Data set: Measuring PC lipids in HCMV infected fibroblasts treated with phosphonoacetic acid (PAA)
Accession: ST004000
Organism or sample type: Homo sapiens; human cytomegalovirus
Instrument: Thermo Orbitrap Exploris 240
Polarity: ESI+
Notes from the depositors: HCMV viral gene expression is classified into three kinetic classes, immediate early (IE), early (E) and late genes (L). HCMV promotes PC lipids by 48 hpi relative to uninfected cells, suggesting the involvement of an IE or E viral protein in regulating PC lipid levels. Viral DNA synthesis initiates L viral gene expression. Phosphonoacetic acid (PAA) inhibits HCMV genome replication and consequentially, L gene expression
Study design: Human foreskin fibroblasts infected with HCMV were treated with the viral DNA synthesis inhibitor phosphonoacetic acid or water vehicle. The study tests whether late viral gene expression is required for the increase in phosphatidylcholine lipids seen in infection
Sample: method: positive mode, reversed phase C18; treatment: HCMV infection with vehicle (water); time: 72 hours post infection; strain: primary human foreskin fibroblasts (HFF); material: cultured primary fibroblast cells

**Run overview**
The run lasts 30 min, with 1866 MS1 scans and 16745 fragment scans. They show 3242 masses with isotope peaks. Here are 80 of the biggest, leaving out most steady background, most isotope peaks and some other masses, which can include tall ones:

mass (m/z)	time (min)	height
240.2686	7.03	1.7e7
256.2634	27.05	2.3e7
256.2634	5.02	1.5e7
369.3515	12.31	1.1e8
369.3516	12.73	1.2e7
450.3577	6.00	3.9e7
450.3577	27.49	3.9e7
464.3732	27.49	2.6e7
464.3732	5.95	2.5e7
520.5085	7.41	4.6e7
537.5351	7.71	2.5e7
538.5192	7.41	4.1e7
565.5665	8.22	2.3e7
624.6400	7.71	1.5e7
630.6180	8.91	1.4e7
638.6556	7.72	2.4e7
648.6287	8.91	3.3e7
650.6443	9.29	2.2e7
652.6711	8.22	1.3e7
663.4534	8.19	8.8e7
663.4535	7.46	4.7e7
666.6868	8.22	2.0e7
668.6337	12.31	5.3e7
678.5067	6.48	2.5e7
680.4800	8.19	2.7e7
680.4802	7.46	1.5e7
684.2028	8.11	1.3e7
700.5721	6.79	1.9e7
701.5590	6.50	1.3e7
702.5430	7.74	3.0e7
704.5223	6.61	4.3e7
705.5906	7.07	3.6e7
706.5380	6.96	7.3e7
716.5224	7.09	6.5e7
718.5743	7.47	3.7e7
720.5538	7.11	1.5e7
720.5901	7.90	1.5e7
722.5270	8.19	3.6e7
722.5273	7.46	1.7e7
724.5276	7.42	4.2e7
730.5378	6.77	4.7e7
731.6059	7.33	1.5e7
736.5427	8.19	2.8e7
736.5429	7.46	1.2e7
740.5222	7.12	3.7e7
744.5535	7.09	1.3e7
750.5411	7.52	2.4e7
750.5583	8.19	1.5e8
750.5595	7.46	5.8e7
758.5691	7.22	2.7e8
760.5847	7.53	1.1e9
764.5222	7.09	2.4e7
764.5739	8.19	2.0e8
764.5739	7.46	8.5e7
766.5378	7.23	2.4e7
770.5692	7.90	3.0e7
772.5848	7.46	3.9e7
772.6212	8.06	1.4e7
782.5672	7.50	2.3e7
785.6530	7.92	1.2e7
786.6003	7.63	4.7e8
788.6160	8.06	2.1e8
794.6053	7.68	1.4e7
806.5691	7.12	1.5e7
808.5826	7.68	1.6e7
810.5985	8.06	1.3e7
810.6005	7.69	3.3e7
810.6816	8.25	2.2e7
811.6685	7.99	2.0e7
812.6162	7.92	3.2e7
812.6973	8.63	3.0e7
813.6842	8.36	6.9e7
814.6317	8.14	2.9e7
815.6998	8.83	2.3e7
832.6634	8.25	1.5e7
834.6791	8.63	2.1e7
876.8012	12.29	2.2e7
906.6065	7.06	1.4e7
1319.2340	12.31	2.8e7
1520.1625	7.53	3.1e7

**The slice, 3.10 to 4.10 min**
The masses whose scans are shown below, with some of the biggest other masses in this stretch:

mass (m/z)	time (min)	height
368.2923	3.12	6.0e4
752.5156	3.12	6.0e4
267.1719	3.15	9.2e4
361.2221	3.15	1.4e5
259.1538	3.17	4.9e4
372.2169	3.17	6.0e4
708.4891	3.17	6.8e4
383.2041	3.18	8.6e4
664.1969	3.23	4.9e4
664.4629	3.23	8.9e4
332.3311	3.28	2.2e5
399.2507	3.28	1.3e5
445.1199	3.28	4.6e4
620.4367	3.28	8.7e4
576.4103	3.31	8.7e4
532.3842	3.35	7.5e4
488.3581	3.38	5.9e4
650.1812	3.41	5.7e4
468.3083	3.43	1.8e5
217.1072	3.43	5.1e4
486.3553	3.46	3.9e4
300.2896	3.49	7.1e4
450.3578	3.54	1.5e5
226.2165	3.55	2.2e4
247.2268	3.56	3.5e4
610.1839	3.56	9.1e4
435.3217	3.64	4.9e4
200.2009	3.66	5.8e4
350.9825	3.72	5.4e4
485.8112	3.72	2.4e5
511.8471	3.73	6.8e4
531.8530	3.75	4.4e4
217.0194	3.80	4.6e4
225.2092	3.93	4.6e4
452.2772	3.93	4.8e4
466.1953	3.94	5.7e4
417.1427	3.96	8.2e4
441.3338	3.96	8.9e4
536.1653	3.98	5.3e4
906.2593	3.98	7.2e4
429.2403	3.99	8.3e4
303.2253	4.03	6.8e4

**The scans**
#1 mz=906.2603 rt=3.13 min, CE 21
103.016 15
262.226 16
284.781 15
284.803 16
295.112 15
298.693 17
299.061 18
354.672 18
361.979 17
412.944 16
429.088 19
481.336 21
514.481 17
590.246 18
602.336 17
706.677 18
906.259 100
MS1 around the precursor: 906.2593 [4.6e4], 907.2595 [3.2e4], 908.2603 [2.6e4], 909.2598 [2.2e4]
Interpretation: Reads as siloxane background ion. A better scan would help confirm this.

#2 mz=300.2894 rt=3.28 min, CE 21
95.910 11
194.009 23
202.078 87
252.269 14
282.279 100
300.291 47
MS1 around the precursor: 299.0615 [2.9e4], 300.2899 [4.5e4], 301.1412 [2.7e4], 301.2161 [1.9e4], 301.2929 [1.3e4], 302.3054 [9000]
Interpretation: Best ion formula, uncertain: C18H38NO2+.

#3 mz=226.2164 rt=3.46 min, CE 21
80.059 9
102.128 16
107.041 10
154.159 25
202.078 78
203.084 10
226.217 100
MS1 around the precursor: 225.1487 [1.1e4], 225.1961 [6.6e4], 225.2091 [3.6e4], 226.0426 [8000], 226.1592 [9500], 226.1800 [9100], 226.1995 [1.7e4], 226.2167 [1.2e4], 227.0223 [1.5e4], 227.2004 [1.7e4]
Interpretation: Best ion formula, uncertain: C14H28NO+. A better scan would help confirm this. The spectrum may be mixed.

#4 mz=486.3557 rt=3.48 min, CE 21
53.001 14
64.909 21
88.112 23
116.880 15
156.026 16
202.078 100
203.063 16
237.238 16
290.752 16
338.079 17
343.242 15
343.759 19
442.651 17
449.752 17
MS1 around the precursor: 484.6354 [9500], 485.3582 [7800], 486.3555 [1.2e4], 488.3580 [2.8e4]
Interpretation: Best ion formula, uncertain: C28H49NNaO4+. Another ion of the same compound would help confirm this. Some main peaks are unassigned, so the spectrum may be mixed.

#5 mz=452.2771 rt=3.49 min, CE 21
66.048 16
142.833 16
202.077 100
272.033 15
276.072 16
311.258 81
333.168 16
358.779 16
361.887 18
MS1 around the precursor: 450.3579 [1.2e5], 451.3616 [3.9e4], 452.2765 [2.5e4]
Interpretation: [M+H]+ of LPE 16:1, C21H42NO7P (rule-based lipid annotation).
Fragment ions:
- 311.258: C19H35O3+

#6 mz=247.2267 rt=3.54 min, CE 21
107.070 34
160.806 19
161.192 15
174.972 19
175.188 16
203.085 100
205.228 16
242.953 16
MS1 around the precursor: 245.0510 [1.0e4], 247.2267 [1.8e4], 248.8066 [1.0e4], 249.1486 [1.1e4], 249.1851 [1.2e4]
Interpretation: Best ion formula, uncertain: C14H31O3+. A better scan would help confirm this. Some main peaks are unassigned, so the spectrum may be mixed.

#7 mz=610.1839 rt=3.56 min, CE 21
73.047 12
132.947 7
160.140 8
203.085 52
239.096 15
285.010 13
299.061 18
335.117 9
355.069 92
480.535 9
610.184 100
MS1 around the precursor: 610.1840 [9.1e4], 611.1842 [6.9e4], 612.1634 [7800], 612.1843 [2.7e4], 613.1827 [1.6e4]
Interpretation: Reads as siloxane background ion.

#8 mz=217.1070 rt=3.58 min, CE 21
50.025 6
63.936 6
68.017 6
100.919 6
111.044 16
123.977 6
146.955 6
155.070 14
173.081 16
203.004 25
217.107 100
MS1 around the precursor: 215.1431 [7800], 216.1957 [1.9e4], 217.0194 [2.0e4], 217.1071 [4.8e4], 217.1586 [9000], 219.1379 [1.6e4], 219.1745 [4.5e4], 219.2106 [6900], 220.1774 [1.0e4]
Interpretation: Best ion formula, uncertain: C10H17O5+. The call may need more than this one scan.

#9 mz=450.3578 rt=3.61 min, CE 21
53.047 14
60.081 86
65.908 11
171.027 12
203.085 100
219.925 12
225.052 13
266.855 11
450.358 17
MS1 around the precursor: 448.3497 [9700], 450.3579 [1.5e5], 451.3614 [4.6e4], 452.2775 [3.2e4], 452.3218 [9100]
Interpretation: Best ion formula, uncertain: C27H48NO4+. A better scan would help confirm this.

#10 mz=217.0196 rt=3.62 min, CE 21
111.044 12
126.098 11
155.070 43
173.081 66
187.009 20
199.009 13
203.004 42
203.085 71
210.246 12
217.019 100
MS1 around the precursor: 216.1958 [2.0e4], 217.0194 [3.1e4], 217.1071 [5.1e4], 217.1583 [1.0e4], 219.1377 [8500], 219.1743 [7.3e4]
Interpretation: Unknown. The spectrum may be mixed.

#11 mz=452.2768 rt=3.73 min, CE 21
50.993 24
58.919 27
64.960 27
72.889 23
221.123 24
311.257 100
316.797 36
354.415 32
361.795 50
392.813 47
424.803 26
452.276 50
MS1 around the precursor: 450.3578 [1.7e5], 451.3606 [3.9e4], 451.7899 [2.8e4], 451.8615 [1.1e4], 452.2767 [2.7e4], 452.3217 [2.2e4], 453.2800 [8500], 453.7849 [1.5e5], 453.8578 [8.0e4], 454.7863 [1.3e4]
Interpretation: Best ion formula, uncertain: C21H43NO7P+. Some main peaks are unassigned, so the spectrum may be mixed. The spectrum may be mixed.

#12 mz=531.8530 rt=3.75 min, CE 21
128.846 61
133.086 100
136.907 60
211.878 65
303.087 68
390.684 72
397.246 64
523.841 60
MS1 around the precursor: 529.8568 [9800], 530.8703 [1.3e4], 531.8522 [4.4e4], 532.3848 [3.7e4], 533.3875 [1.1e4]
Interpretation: Reads as inorganic or metal-containing ion.

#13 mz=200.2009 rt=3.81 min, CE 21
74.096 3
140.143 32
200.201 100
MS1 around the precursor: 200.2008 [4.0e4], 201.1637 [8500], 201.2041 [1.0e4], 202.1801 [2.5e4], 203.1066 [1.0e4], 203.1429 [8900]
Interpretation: The ion is C12H26NO+.
Fragment ions:
- 74.096: C4H12N+
- 140.143: C9H18N+ loss of C3H8O
- 200.201: precursor

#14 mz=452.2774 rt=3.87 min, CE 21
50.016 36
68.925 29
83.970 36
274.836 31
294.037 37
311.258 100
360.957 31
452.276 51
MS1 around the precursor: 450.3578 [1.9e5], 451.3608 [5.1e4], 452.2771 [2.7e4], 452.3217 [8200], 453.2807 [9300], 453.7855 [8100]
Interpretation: Fragments are those of a lysophosphatidylethanolamine. Mass fits LPE 16:1, C21H42NO7P, as [M+H]+.
Fragment ions:
- 311.258: C19H35O3+
- 452.276: precursor

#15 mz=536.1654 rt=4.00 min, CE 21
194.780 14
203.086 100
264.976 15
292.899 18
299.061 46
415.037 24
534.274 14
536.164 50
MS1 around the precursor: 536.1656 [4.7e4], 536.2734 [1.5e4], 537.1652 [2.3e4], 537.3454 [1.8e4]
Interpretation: Reads as siloxane background ion. A better scan would help confirm this.

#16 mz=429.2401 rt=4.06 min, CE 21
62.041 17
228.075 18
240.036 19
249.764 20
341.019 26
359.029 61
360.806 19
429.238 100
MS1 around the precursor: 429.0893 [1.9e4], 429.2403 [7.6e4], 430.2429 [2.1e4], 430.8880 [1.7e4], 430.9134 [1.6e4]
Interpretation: Reads as siloxane background ion. A better scan would help confirm this.

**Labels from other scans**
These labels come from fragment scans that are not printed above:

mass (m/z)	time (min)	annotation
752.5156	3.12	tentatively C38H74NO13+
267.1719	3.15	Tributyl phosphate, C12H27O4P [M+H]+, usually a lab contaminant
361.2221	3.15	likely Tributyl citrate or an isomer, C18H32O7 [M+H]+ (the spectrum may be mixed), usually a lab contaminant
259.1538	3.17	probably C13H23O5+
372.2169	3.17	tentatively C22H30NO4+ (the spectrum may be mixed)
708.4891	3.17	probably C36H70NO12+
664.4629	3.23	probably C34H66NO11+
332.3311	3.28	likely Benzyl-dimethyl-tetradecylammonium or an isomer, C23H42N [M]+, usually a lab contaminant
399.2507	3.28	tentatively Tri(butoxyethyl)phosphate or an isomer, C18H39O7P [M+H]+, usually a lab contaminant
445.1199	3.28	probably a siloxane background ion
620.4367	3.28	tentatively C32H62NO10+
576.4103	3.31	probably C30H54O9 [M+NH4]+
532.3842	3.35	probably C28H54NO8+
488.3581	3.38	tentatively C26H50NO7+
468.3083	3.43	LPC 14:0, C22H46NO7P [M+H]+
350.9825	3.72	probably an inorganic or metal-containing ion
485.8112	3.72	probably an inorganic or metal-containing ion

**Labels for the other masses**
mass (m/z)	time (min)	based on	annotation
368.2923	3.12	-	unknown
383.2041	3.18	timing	probably [M+Na]+ of the molecule that gives 361.2221 (likely Tributyl citrate or an isomer), usually a lab contaminant
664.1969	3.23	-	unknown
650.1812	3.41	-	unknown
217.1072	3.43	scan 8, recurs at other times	tentatively C10H17O5+ (perhaps background, or a peak's tail)
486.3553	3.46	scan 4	tentatively C28H49NNaO4+ (the spectrum may be mixed)
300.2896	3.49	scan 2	tentatively C18H38NO2+
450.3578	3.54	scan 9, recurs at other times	tentatively C27H48NO4+ (perhaps background, or a peak's tail)
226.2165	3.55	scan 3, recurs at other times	tentatively C14H28NO+ (the spectrum may be mixed) (perhaps background, or a peak's tail)
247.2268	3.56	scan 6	tentatively C14H31O3+ (the spectrum may be mixed)
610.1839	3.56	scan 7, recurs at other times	probably a siloxane background ion (perhaps background, or a peak's tail)
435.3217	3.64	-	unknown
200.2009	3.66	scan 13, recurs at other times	C12H26NO+ (perhaps background, or a peak's tail)
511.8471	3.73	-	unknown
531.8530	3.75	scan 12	probably an inorganic or metal-containing ion
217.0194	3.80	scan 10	unknown
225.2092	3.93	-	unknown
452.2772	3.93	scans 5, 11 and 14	LPE 16:1, C21H42NO7P [M+H]+
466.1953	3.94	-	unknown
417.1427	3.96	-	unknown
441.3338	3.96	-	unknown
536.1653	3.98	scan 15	probably a siloxane background ion
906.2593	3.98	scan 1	probably a siloxane background ion
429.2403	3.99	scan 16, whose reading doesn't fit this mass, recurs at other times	unknown (perhaps background, or a peak's tail)
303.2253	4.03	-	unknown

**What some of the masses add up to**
- At 3.15 min, 2 masses probably come from one molecule, likely Tributyl citrate or an isomer (C18H32O7), usually a lab contaminant: 361.2221 [M+H]+ and 383.2041 [M+Na]+.